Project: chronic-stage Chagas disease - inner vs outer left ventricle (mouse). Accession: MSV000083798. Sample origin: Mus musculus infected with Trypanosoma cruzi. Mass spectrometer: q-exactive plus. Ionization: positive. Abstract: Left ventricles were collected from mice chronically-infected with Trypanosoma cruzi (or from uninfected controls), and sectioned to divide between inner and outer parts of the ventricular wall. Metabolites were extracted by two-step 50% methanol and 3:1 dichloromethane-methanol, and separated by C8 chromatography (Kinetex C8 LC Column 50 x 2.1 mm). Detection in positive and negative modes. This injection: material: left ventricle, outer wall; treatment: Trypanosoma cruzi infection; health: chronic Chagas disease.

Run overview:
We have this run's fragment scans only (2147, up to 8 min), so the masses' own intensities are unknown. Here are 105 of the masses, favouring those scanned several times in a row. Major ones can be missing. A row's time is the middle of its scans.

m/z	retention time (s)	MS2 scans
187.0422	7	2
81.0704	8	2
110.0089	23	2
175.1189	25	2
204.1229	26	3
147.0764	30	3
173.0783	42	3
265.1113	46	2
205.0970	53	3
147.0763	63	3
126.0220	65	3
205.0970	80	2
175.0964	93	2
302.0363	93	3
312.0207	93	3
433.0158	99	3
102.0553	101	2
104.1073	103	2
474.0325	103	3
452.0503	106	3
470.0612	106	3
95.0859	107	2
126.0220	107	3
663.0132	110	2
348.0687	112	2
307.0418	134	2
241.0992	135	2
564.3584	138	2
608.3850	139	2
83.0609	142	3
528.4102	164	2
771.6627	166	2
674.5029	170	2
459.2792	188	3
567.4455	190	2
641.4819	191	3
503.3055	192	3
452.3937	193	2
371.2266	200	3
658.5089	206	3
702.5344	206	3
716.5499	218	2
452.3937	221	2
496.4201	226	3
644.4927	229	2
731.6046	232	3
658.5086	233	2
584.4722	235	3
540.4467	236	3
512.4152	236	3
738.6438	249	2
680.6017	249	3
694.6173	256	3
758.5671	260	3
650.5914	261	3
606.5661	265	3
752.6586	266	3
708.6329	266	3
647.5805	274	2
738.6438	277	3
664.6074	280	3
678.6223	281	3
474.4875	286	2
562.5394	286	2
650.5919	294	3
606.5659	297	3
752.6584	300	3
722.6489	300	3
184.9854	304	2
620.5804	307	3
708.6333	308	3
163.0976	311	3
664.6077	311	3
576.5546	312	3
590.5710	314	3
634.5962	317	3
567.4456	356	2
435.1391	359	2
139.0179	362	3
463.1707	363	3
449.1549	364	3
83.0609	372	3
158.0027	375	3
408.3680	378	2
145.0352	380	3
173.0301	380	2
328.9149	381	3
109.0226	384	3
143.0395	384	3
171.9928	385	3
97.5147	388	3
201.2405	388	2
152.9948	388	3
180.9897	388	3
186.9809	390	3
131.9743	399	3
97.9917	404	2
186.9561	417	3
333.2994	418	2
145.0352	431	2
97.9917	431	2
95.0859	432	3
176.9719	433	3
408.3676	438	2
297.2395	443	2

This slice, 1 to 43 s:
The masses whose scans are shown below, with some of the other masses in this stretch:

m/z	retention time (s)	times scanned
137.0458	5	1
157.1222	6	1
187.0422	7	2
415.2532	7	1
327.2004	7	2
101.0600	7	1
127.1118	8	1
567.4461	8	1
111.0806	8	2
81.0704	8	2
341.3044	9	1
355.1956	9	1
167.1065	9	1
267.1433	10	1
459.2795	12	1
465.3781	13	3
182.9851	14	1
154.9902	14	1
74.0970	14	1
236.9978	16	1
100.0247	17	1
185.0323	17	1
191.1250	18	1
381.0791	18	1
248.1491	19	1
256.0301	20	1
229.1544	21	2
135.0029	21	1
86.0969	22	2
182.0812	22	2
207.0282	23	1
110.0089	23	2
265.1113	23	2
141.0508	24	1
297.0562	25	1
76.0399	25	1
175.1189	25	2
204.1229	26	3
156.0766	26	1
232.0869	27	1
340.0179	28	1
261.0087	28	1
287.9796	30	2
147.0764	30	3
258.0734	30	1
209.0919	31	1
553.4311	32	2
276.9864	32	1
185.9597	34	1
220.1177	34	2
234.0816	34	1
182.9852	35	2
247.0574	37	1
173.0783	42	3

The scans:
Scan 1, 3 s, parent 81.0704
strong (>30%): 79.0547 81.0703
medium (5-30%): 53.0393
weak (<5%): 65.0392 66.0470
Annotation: Precursor loses C2H4 to 53.0393. Small ions: 79.0547 C6H7+, 53.0393 C4H5+.

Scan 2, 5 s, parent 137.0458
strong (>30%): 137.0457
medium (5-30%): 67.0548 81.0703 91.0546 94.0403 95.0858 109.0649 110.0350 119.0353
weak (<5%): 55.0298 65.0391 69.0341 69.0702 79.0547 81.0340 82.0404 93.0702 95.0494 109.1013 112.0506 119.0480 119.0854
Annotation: [M+H]+ of C5H4N4O, probably Hypoxanthine, Oc1ncnc2nc[nH]c12.

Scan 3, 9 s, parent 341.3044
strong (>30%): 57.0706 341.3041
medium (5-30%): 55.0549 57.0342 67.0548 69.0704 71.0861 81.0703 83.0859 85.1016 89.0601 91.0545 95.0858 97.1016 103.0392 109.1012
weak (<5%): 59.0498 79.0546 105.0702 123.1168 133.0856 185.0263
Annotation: Likely the lipid MG 18:0 (C21H42O4, [M+H-H2O]+). (p = 0.90).
Fragment ions: m/z 341.3041 C21H41O3+ precursor; m/z 123.1168 C9H15+; m/z 109.1012 C8H13+; m/z 105.0702 C8H9+; m/z 103.0392 C4H7O3+; m/z 97.1016 C7H13+; m/z 95.0858 C7H11+; m/z 91.0545 C7H7+; m/z 85.1016 C6H13+; m/z 83.0859 C6H11+; m/z 81.0703 C6H9+; m/z 79.0546 C6H7+; m/z 71.0861 C5H11+; m/z 69.0704 C5H9+; m/z 67.0548 C5H7+; m/z 59.0498 C3H7O+; m/z 57.0706 C4H9+; m/z 57.0342 C3H5O+; m/z 55.0549 C4H7+

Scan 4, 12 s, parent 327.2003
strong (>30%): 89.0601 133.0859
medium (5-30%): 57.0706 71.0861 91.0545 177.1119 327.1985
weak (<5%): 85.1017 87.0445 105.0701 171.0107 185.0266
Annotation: Likely heptaethylene glycol, OCCOCCOCCOCCOCCOCCOCCO or a close isomer (C14H30O8, [M+H]+). (p = 0.80).
Fragment ions: m/z 327.1985 C14H31O8+ precursor; m/z 105.0701 C8H9+; m/z 91.0545 C7H7+; m/z 89.0601 C4H9O2+; m/z 71.0861 C5H11+; m/z 57.0706 C4H9+
Candidates for C14H30O8 [M+H]+, with the chance of each: heptaethylene glycol, OCCOCCOCCOCCOCCOCCOCCO (42%); not listed (58%)

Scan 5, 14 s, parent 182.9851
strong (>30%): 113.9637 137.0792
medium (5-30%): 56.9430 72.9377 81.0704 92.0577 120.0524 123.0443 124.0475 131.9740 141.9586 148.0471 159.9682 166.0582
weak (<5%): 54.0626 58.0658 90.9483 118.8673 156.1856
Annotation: Probably not a sample metabolite as such: iron adduct ion, FeC5H7N2O2+. A better scan would help confirm this. (p = 0.76)

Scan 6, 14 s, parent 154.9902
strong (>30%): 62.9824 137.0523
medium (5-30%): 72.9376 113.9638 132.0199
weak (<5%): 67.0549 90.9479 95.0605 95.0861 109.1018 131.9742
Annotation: Likely inorganic or metal-containing ion. A better scan would help confirm this. (p = 0.78)

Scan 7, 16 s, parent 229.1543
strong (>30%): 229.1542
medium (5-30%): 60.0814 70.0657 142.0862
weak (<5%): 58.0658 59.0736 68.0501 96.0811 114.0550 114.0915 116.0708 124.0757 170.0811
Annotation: [M]+ of C11H21N2O3, probably Tmap, CC(C(=O)N1CCCC1C(=O)[O-])[N+](C)(C)C. (p = 0.70).
Fragment ions: m/z 229.1542 C11H21N2O3+ precursor; m/z 142.0862 C7H12NO2+ loss of C4H9NO; m/z 124.0757 C7H10NO+; m/z 114.0915 C6H12NO+; m/z 114.0550 C5H8NO2+; m/z 70.0657 C4H8N+ pyrrolinium (proline/pyrrolidine immonium); m/z 60.0814 C3H10N+ protonated trimethylamine; m/z 58.0658 C3H8N+
Candidates for C11H20N2O3 [M]+, with the chance of each: Tmap, CC(C(=O)N1CCCC1C(=O)[O-])[N+](C)(C)C (70%); not listed (30%)

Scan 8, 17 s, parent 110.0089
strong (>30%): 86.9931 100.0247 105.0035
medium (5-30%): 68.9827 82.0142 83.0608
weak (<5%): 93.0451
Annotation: Probably not a sample metabolite as such: magnesium adduct ion, MgC3H4NO2+. (p = 0.96)

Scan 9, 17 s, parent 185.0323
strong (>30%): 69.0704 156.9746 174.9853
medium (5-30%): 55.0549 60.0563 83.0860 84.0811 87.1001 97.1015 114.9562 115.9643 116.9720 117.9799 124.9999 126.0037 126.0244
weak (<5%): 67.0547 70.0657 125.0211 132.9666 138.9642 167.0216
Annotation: The ion is C5H10KN2O3+. This ion alone may not settle the call. Some main peaks are unassigned, so the spectrum may be mixed.

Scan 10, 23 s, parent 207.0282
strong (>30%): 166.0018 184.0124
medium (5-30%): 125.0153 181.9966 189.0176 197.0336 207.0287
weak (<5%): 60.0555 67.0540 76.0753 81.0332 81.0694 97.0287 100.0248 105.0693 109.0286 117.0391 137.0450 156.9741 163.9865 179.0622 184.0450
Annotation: Likely metal adduct ion. (p = 0.69)

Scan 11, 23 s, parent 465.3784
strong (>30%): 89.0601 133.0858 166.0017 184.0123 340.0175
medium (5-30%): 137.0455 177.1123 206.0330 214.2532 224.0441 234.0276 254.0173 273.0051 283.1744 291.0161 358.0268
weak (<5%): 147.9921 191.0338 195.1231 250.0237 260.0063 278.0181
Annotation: C25H53O7+; most likely C25H52O7 as [M+H]+. No structure assigned. Some main peaks are unassigned, so the spectrum may be mixed.

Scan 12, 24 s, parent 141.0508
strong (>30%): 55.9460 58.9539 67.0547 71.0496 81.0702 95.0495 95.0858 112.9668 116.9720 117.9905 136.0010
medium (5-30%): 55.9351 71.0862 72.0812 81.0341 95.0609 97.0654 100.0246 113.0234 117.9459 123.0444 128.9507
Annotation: Small ions: 71.0496 C4H7O+.

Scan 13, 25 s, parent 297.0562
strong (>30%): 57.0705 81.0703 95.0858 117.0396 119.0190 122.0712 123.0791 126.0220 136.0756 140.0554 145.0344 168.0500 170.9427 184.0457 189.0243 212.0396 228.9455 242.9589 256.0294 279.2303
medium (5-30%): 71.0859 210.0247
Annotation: Small ions: 95.0858 C7H11+, 81.0703 C6H9+, 71.0859 C5H11+, 57.0705 C4H9+.

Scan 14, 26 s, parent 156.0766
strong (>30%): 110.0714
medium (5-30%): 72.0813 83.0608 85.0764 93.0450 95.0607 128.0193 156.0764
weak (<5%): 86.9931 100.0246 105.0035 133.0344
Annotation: [M+H]+ of C6H9N3O2, probably histidine, NC(Cc1c[nH]cn1)C(=O)O. (p = 0.84). Likely class: Carboxylic acids and derivatives.
Fragment ions: m/z 156.0764 C6H10N3O2+ precursor; m/z 110.0714 C5H8N3+ histidine immonium; m/z 95.0607 C5H7N2+ loss of CH3NO2; m/z 93.0450 C5H5N2+ loss of CH5NO2; m/z 85.0764 C4H9N2+ loss of C2HNO2; m/z 83.0608 C4H7N2+ loss of C2H3NO2; m/z 72.0813 C4H10N+ loss of C2N2O2
Candidates for C6H9N3O2 [M+H]+, with the chance of each: histidine, NC(Cc1c[nH]cn1)C(=O)O (84%); not listed (16%)

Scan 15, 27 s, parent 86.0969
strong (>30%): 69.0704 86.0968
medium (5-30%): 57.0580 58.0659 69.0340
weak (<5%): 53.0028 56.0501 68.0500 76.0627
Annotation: C5H12N+; most likely C5H11N as [M+H]+. No structure assigned. (p = 0.80).
Fragment ions: m/z 86.0968 C5H12N+ precursor; m/z 69.0704 C5H9+ loss of NH3; m/z 58.0659 C3H8N+ loss of C2H4; m/z 56.0501 C3H6N+ loss of C2H6
Candidates for C5H11N [M+H]+, with the chance of each: pentan-2-imine, CCCC(C)=N (15%); Piperidine, C1CCNCC1 (10%); not listed (75%)

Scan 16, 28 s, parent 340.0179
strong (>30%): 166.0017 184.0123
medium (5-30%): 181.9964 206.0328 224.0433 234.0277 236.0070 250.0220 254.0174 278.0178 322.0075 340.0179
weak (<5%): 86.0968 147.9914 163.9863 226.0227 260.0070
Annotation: Formula candidates: C8H11N3O10P+ 0.20.

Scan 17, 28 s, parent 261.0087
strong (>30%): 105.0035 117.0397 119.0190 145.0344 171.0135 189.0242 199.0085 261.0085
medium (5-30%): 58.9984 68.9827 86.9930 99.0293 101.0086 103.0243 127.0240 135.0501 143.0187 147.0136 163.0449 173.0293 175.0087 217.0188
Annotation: Precursor loses CO2 to 217.0188, C3H2O3 to 175.0087.

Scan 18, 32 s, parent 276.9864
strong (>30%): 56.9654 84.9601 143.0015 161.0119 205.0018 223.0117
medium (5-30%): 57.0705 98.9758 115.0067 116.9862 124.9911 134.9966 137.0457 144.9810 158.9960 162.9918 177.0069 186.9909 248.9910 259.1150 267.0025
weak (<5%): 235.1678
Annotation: Probably not a sample metabolite as such: calcium adduct ion, CaC7H9O9+. (p = 0.80)

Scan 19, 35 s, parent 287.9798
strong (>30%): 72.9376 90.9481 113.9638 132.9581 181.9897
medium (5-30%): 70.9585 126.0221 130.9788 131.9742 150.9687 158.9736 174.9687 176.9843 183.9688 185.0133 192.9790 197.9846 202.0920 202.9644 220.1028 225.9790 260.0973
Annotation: Likely inorganic or metal-containing ion. (p = 0.80)

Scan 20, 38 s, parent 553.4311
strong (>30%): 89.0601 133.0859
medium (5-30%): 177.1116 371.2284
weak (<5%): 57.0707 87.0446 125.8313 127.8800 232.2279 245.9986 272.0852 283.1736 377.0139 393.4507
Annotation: C29H61O9+; most likely C29H60O9 as [M+H]+. No structure assigned. (p = 0.82).
Fragment ions: m/z 371.2284 C16H35O9+; m/z 89.0601 C4H9O2+
Candidates for C29H60O9 [M+H]+, with the chance of each: CCCCCCCCCCCC(C)OCCOCCOCCOCCOCCOCCOCCOCCO (14%); CCCCCCCCCCCCCOCCOCCOCCOCCOCCOCCOCCOCCO (11%); not listed (75%)

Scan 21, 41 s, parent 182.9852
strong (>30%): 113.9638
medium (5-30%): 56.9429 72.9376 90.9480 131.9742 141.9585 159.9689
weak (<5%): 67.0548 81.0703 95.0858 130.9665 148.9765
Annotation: Likely inorganic or metal-containing ion. (p = 0.80)

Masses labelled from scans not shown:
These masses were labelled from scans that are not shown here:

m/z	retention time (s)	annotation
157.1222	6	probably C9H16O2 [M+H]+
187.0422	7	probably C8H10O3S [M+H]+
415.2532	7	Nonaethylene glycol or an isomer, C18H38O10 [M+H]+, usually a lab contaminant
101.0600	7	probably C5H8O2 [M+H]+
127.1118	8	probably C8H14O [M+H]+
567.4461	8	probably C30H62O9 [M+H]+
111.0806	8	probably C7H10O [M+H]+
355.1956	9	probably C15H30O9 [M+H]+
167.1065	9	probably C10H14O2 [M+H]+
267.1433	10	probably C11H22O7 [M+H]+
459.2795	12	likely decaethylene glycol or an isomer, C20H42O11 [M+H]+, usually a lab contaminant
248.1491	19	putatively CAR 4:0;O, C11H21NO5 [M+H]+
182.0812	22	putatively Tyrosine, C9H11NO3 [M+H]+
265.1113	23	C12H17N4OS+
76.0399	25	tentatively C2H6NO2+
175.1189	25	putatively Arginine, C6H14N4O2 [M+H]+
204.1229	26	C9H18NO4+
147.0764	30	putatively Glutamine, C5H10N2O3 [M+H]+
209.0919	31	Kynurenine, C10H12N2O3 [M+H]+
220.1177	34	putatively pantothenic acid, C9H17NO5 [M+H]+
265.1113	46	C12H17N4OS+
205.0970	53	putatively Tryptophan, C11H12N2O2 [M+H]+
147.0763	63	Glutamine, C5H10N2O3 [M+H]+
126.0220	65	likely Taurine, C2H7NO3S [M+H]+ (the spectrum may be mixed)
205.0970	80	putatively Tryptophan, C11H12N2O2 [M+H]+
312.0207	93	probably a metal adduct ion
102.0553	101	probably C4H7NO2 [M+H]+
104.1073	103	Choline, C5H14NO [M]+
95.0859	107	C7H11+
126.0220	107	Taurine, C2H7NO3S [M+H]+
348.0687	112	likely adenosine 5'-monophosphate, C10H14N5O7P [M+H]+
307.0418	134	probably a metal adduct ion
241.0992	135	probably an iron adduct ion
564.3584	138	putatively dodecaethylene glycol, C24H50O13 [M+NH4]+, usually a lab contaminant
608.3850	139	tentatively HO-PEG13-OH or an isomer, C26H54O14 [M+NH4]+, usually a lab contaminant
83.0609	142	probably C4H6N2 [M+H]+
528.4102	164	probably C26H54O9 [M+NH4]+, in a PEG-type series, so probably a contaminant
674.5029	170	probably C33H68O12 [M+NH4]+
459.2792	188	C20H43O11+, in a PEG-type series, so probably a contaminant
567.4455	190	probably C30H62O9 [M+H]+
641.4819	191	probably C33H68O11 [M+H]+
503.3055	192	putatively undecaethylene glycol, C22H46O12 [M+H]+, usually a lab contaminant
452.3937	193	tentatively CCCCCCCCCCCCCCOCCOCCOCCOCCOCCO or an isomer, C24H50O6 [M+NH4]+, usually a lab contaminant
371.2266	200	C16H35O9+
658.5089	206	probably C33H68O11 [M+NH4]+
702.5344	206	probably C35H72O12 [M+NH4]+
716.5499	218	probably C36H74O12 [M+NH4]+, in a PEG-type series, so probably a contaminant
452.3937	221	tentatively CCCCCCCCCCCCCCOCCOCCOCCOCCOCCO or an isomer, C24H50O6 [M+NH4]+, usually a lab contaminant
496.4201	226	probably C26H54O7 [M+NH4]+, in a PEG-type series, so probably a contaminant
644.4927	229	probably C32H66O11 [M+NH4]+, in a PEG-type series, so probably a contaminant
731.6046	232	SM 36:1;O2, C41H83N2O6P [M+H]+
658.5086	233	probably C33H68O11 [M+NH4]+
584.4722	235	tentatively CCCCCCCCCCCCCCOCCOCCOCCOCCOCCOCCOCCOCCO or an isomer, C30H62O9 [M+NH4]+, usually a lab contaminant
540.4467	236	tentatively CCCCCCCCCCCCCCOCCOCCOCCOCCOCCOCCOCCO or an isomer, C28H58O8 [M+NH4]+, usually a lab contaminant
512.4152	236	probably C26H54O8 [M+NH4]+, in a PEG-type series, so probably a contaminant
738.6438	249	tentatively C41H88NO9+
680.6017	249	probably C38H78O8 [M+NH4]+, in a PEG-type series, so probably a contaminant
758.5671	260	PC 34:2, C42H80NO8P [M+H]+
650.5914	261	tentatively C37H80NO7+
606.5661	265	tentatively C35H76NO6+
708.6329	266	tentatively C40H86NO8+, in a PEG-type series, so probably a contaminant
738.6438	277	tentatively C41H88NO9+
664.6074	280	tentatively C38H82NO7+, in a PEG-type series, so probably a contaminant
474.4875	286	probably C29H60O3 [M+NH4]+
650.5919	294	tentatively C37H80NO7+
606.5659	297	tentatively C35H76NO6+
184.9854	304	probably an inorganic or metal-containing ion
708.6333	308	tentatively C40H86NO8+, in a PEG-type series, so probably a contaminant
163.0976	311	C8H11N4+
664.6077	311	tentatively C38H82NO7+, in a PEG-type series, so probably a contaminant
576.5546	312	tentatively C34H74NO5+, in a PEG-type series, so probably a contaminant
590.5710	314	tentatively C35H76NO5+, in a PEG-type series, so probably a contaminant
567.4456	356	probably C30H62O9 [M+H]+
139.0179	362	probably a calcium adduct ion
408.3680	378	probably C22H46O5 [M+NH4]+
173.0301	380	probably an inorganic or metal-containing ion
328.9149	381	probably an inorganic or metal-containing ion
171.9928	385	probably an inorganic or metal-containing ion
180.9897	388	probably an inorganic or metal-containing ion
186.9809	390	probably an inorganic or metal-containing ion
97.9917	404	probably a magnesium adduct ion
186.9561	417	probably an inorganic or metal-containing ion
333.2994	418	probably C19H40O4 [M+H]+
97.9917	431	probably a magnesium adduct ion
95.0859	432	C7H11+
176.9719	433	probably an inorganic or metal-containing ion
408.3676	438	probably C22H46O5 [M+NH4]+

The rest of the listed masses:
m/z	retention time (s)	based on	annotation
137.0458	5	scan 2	likely Hypoxanthine, C5H4N4O [M+H]+
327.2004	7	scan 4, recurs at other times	likely heptaethylene glycol or an isomer, C14H30O8 [M+H]+, usually a lab contaminant (perhaps background, or a peak's tail)
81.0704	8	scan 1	unknown
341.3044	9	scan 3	likely MG 18:0, C21H42O4 [M+H-H2O]+
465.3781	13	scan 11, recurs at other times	probably C25H52O7 [M+H]+ (the spectrum may be mixed) (perhaps background, or a peak's tail)
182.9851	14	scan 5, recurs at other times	probably an iron adduct ion (perhaps background, or a peak's tail)
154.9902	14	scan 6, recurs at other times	probably an inorganic or metal-containing ion (perhaps background, or a peak's tail)
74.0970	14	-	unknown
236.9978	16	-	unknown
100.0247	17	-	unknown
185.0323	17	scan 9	probably C5H10KN2O3+ (the spectrum may be mixed)
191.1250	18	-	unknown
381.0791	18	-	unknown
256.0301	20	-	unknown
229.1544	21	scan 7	likely Tmap, C11H21N2O3 [M]+
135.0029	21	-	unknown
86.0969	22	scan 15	probably C5H11N [M+H]+
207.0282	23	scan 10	probably a metal adduct ion
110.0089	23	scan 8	probably a magnesium adduct ion
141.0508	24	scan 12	unknown
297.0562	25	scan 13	unknown
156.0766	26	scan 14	likely histidine, C6H9N3O2 [M+H]+
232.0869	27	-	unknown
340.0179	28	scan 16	unknown
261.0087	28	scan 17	unknown
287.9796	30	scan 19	probably an inorganic or metal-containing ion
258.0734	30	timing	probably [M+K]+ of the molecule that gives 220.1177 (putatively pantothenic acid)
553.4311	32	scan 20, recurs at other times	probably C29H60O9 [M+H]+ (perhaps background, or a peak's tail)
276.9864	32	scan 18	probably a calcium adduct ion
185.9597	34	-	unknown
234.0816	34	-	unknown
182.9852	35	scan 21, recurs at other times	probably an inorganic or metal-containing ion (perhaps background, or a peak's tail)
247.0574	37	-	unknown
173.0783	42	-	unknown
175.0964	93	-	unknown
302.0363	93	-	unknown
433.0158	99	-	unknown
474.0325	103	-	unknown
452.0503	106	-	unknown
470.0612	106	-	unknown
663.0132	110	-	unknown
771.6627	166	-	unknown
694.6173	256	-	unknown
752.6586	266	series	probably a PEG-type polymer or detergent, in a series with steps of C2H4O
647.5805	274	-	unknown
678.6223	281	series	probably a PEG-type polymer or detergent, in a series with steps of C2H4O
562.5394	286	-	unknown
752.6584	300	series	probably a PEG-type polymer or detergent, in a series with steps of C2H4O
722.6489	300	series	probably a PEG-type polymer or detergent, in a series with steps of C2H4O
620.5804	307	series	probably a PEG-type polymer or detergent, in a series with steps of C2H4O
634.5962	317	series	probably a PEG-type polymer or detergent, in a series with steps of C2H4O
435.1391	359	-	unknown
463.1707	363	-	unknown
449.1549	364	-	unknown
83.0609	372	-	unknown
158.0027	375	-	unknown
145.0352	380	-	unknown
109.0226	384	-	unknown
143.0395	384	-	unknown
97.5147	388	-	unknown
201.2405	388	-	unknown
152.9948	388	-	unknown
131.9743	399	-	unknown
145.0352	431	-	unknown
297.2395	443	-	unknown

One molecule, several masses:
- At 34 s, 2 masses probably come from one molecule, putatively pantothenic acid (C9H17NO5): 220.1177 [M+H]+ and 258.0734 [M+K]+.